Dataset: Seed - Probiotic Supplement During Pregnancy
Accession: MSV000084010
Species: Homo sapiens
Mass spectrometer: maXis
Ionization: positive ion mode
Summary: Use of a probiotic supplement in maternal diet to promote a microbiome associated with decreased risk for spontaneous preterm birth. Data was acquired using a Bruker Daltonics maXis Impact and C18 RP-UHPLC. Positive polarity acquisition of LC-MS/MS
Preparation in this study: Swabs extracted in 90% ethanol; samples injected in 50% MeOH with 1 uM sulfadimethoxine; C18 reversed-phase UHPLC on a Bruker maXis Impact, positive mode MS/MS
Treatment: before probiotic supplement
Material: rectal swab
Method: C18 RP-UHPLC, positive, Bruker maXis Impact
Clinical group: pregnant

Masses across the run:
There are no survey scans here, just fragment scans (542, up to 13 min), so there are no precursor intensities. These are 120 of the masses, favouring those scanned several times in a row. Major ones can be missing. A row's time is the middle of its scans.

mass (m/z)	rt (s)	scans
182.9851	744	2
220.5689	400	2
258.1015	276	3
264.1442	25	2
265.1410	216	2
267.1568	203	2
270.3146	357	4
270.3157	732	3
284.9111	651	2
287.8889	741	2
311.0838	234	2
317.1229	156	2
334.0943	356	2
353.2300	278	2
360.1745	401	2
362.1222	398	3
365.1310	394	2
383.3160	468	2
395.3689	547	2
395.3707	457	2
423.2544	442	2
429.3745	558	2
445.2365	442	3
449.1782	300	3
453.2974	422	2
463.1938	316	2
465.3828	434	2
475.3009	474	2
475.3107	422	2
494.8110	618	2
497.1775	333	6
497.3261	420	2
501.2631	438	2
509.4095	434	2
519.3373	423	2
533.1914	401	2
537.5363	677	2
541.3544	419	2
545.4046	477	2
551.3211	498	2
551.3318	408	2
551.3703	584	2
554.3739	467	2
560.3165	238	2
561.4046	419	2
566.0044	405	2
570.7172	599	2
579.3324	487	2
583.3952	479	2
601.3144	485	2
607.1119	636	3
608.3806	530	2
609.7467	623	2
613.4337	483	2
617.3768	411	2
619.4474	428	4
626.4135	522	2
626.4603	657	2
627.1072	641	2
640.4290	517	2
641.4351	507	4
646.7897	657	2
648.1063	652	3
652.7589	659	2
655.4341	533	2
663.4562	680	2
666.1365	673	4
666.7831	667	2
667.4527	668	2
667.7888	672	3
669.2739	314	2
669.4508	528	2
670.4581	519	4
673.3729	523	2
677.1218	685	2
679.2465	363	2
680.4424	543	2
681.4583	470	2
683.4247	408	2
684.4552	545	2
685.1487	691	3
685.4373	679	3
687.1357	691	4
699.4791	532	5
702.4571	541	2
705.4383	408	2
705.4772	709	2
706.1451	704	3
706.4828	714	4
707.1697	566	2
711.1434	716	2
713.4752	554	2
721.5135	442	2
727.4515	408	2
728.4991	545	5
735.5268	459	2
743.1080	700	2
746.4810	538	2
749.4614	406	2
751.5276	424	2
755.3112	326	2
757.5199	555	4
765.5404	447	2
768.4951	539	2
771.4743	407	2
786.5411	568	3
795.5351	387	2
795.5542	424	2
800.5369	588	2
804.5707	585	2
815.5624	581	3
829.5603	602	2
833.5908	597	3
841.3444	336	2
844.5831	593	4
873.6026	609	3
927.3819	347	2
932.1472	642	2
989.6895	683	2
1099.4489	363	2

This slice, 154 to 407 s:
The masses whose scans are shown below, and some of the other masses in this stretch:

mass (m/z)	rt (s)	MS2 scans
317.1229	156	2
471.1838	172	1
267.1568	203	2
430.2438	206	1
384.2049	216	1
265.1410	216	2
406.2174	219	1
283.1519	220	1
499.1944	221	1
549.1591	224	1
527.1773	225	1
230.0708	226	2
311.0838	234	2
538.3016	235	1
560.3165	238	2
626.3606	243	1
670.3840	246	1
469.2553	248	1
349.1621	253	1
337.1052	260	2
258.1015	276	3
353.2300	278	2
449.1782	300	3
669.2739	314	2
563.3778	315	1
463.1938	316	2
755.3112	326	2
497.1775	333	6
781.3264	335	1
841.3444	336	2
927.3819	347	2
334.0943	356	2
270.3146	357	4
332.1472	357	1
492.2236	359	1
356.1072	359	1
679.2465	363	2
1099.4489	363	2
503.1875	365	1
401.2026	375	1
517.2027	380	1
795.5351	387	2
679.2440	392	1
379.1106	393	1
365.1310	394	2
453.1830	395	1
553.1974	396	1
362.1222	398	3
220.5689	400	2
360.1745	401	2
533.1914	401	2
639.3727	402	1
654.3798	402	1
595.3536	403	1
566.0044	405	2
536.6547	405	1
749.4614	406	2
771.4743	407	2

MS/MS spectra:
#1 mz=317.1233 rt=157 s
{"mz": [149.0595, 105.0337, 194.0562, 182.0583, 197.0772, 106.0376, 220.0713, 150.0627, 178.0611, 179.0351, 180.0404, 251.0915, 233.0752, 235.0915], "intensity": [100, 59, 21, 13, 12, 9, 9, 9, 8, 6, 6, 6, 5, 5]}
Likely formula C14H20O8 ([M+H]+, ion C14H21O8+). A better scan would help confirm this. (p = 0.78).
Peak formulas, by exact mass: m/z 105.0337 C7H5O+; m/z 149.0595 C9H9O2+ (loss of C5H12O6); m/z 251.0915 C13H15O5+

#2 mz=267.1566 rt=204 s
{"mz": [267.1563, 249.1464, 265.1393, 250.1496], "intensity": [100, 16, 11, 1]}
Tentatively Brassylic acid, O=C(O)CCCCCCCCCCCC(=O)O or a related isomer (C13H24O4, [M+Na]+). (p = 0.54).
Peak formulas, by exact mass: m/z 249.1464 C13H22NaO3+ (loss of H2O); m/z 267.1563 C13H24NaO4+ precursor
Ranked candidates for C13H24O4 [M+Na]+: Brassylic acid, O=C(O)CCCCCCCCCCCC(=O)O (0.41); 7-Megastigmene-3,5,6,9-tetraol, CC(O)C=CC1(O)C(C)(C)CC(O)CC1(C)O (0.03); something else (0.56)

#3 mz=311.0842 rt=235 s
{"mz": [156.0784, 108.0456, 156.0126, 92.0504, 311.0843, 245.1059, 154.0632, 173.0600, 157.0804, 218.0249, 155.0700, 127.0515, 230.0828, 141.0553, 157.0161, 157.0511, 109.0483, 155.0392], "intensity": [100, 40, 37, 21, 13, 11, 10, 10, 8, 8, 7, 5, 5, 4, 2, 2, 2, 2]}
[M+H]+ of C12H14N4O4S, probably Sulfadimethoxine, COc1cc(NS(=O)(=O)c2ccc(N)cc2)nc(OC)n1. (p = 0.73). Class: Benzene and substituted derivatives. A better scan would help confirm this.
Peak formulas, by exact mass: m/z 92.0504 C6H6N+; m/z 108.0456 C6H6NO+; m/z 127.0515 C5H7N2O2+ (loss of C7H8N2O2S); m/z 155.0700 C8H11O3+ (loss of C4H4N4OS); m/z 156.0126 C6H6NO2S+ (loss of C6H9N3O2); m/z 245.1059 C12H13N4O2+ (loss of H2O2S); m/z 311.0843 C12H15N4O4S+ precursor
Ranked candidates for C12H14N4O4S [M+H]+: Sulfadimethoxine, COc1cc(NS(=O)(=O)c2ccc(N)cc2)nc(OC)n1 (0.73); sulphamoprine, COc1cc(OC)nc(NS(=O)(=O)c2ccc(N)cc2)n1 (0.08); Sulfadoxine, COc1ncnc(NS(=O)(=O)c2ccc(N)cc2)c1OC (0.05); something else (0.14)

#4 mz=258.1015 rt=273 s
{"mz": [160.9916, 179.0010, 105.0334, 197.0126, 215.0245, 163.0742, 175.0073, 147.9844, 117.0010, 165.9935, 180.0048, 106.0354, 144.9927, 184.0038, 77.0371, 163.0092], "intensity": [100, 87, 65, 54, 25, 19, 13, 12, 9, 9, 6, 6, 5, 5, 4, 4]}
Reads as metal adduct ion. (p = 0.55)

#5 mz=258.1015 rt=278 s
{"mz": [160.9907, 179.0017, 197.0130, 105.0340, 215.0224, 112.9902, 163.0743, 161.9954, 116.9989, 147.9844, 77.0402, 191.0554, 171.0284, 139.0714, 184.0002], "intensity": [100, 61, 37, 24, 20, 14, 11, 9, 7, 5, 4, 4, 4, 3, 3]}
Reads as metal adduct ion. (p = 0.55)

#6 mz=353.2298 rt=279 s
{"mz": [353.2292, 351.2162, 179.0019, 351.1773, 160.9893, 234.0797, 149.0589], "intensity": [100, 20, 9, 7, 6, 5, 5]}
Tentative composition C18H34NaO5+. A better scan would help confirm this.

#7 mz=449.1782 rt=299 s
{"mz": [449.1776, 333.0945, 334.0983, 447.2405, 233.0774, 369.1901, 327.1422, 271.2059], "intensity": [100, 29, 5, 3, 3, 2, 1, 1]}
Tentative composition C21H30NaO9+. A better scan would help confirm this. (p = 0.72).
Peak formulas, by exact mass: m/z 233.0774 C11H14NaO4+; m/z 333.0945 C15H18NaO7+ (loss of C6H12O2); m/z 449.1776 C21H30NaO9+ precursor

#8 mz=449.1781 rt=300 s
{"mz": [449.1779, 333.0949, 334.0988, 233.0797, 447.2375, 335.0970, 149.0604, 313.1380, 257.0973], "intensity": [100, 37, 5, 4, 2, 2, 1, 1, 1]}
Tentative composition C21H30NaO9+. A better scan would help confirm this. (p = 0.72).
Peak formulas, by exact mass: m/z 333.0949 C15H18NaO7+ (loss of C6H12O2); m/z 449.1779 C21H30NaO9+ precursor

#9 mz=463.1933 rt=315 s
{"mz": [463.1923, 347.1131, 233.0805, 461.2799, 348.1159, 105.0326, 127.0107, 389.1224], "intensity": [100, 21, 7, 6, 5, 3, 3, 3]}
Likely formula C22H32O9 ([M+Na]+, ion C22H32NaO9+). A better scan would help confirm this. (p = 0.83).
Peak formulas, by exact mass: m/z 347.1131 C16H20NaO7+ (loss of C6H12O2); m/z 389.1224 C18H22NaO8+ (loss of C4H10O); m/z 463.1923 C22H32NaO9+ precursor

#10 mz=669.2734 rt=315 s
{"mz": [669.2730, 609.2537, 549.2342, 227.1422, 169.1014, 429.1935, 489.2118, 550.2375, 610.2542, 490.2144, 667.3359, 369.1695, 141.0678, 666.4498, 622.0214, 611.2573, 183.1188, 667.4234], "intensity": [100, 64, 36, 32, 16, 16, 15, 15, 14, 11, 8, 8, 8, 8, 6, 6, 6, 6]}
Likely formula C30H46O15 ([M+Na]+, ion C30H46NaO15+). A better scan would help confirm this. (p = 0.71).
Peak formulas, by exact mass: m/z 169.1014 C13H13+; m/z 183.1188 C14H15+; m/z 369.1695 C20H26NaO5+; m/z 489.2118 C24H34NaO9+ (loss of C6H12O6); m/z 609.2537 C28H42NaO13+ (loss of C2H4O2); m/z 669.2730 C30H46NaO15+ precursor

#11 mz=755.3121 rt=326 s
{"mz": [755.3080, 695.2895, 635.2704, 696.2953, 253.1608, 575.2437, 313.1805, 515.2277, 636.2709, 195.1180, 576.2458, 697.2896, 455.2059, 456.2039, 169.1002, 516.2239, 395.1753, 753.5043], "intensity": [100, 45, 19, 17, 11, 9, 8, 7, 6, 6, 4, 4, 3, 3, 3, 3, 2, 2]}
Tentative composition C34H52NaO17+. (p = 0.67).
Peak formulas, by exact mass: m/z 195.1180 C15H15+; m/z 253.1608 C18H21O+; m/z 575.2437 C28H40NaO11+ (loss of C6H12O6); m/z 695.2895 C32H48NaO15+ (loss of C2H4O2); m/z 755.3080 C34H52NaO17+ precursor

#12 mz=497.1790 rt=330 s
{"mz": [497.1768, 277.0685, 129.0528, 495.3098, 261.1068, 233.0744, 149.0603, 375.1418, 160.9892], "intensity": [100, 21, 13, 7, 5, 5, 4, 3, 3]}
Likely formula C25H30O9 ([M+Na]+, ion C25H30NaO9+). (p = 0.86). Class: Benzene and substituted derivatives. A better scan would help confirm this.
Peak formulas, by exact mass: m/z 129.0528 C4H10NaO3+; m/z 149.0603 C9H9O2+; m/z 497.1768 C25H30NaO9+ precursor

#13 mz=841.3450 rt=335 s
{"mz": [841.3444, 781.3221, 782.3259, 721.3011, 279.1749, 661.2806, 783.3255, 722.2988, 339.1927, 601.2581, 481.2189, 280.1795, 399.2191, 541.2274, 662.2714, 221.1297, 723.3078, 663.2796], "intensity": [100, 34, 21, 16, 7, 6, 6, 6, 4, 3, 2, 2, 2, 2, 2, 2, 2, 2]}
Mass differences fit C2H4O2 to 781.3221, C6H12O6 to 661.2806. No confident formula. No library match.

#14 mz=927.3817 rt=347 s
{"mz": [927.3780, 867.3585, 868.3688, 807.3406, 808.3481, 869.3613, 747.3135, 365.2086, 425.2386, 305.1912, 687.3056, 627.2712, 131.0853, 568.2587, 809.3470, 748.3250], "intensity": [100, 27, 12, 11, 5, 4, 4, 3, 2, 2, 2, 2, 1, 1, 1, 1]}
Mass differences fit C2H4O2 to 867.3585, C6H12O6 to 747.3135. No confident formula. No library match.

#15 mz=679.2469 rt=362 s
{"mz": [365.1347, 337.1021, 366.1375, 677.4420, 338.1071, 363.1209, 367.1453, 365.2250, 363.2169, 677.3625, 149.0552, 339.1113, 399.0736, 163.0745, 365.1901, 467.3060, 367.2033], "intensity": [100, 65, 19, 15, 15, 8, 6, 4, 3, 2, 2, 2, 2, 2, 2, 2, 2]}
Ranked ion formulas (unconfirmed): C29H43O18+ 0.49. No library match.

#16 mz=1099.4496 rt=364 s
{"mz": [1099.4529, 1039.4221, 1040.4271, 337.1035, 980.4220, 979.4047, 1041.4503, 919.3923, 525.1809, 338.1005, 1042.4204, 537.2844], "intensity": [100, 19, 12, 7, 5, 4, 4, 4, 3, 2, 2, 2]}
Mass differences fit C2H4O2 to 1039.4221, C6H12O6 to 919.3923. No confident formula. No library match.

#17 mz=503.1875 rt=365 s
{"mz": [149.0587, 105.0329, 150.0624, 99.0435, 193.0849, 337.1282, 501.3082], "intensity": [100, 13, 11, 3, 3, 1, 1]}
Tentative composition C26H31O10+. A better scan would help confirm this. (p = 0.88).
Peak formulas, by exact mass: m/z 105.0329 C7H5O+; m/z 149.0587 C9H9O2+

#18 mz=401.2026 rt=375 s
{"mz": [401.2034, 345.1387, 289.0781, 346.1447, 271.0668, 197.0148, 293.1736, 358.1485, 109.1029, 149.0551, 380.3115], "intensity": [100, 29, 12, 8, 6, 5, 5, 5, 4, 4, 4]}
Mass differences fit C4H8 to 345.1387. Small ions: 109.1029 C8H13+. No confident formula. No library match.

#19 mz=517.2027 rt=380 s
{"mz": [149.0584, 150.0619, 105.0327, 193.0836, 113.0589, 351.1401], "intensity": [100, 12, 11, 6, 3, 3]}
Tentative composition C27H33O10+. A better scan would help confirm this. (p = 0.69).
Peak formulas, by exact mass: m/z 105.0327 C7H5O+; m/z 149.0584 C9H9O2+
Ranked candidates for C27H32O10 [M+H]+: O=C(CCCC(=O)OCCOCCOC(=O)c1ccccc1)OCCOCCOC(=O)c1ccccc1 (in silico) (0.10); something else (0.90)

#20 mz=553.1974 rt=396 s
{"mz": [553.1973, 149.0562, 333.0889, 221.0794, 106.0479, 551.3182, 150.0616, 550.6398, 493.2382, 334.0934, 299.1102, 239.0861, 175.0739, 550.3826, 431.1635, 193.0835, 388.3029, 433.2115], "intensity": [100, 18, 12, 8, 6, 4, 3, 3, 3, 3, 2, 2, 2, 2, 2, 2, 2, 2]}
Tentative composition C30H31O10+. What was isolated is the M+2 isotope of that ion.

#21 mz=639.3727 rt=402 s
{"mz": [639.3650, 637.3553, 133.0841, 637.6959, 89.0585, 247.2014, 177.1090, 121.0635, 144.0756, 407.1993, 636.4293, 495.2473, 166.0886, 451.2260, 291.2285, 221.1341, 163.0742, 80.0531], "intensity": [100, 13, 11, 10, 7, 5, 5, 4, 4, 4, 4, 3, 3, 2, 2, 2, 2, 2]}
Small ions: 89.0585 C4H9O2+. No confident formula. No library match.

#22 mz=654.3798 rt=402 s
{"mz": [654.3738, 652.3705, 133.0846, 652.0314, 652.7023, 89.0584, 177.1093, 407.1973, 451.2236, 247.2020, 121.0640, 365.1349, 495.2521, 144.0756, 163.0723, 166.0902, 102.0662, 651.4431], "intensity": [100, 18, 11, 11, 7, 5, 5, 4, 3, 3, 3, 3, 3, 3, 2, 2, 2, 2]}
Small ions: 89.0584 C4H9O2+. No confident formula. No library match.

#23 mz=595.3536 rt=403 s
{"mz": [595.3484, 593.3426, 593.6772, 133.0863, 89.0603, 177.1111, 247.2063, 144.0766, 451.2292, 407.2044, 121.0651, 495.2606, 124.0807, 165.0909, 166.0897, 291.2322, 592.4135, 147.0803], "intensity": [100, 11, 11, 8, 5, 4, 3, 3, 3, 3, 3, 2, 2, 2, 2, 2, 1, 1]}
Small ions: 89.0603 C4H9O2+. No confident formula. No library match.

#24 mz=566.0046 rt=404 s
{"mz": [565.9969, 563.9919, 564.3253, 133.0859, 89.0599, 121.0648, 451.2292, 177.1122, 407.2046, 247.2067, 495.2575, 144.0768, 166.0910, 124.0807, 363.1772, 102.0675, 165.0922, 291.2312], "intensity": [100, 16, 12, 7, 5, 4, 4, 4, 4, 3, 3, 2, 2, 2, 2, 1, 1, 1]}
Small ions: 89.0599 C4H9O2+. No confident formula. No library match.

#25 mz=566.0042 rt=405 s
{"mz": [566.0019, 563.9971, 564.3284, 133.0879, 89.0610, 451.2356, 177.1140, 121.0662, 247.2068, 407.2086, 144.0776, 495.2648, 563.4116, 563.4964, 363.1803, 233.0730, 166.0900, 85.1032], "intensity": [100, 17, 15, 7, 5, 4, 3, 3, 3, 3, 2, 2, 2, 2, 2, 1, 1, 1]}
Small ions: 89.0610 C4H9O2+, 85.1032 C6H13+. No confident formula. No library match.

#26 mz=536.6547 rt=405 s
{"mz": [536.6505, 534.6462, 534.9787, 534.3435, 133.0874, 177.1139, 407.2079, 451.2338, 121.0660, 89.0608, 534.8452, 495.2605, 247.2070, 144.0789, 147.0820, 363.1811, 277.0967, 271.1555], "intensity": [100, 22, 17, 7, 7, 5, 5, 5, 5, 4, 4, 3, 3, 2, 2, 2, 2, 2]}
Small ions: 89.0608 C4H9O2+. No confident formula. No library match.

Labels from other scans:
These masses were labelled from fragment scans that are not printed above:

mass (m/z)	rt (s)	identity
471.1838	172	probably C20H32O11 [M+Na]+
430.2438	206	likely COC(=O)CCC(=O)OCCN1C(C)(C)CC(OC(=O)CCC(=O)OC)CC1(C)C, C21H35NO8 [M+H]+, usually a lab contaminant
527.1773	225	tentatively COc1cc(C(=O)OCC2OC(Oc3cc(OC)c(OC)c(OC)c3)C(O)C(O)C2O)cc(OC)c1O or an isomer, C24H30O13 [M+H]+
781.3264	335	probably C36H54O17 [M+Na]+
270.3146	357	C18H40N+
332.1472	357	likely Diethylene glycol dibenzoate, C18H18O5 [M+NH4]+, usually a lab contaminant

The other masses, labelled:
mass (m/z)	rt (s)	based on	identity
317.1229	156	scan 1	probably C14H20O8 [M+H]+
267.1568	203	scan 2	tentatively Brassylic acid or an isomer, C13H24O4 [M+Na]+, usually a lab contaminant
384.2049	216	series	probably a PEG-type polymer or detergent, one of a series with steps of C2H4O
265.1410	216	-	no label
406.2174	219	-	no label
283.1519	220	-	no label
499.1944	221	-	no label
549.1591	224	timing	probably [M+Na]+ of the molecule that gives 527.1773 (C24H30O13)
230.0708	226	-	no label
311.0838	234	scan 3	likely Sulfadimethoxine, C12H14N4O4S [M+H]+, often an added standard
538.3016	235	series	probably a PEG-type polymer or detergent, one of a series with steps of C2H4O
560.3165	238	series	probably a PEG-type polymer or detergent, one of a series with steps of C2H4O
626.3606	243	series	probably a PEG-type polymer or detergent, one of a series with steps of C2H4O
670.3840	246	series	probably a PEG-type polymer or detergent, one of a series with steps of C2H4O
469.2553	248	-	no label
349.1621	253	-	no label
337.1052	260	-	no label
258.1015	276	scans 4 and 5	probably a metal adduct ion
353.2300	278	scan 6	tentatively C18H34NaO5+
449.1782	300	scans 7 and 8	tentatively C21H30NaO9+
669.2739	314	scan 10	probably C30H46O15 [M+Na]+
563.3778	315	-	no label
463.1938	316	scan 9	probably C22H32O9 [M+Na]+
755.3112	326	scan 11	tentatively C34H52NaO17+
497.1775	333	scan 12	probably C25H30O9 [M+Na]+
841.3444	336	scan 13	no label
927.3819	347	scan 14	no label
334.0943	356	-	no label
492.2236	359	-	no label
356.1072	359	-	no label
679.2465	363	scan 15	no label
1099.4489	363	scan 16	no label
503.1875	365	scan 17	tentatively C26H31O10+
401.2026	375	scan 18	no label
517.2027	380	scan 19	tentatively C27H33O10+
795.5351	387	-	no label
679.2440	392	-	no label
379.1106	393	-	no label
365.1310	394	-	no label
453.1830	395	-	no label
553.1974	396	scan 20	perhaps an isotope peak of C30H31O10+
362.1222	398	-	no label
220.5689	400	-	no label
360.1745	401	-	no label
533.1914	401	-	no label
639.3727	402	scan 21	no label
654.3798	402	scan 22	no label
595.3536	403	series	probably a PEG-type polymer or detergent, one of a series with steps of C2H4O
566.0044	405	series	probably a PEG-type polymer or detergent, one of a series with steps of C2H4O
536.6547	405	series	probably a PEG-type polymer or detergent, one of a series with steps of C2H4O
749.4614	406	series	probably a PEG-type polymer or detergent, one of a series with steps of C2H4O
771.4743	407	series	probably a PEG-type polymer or detergent, one of a series with steps of C2H4O

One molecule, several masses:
- At 225 s, 2 masses probably come from one molecule, tentatively COc1cc(C(=O)OCC2OC(Oc3cc(OC)c(OC)c(OC)c3)C(O)C(O)C2O)cc(OC)c1O or an isomer (C24H30O13): 527.1773 [M+H]+ and 549.1591 [M+Na]+.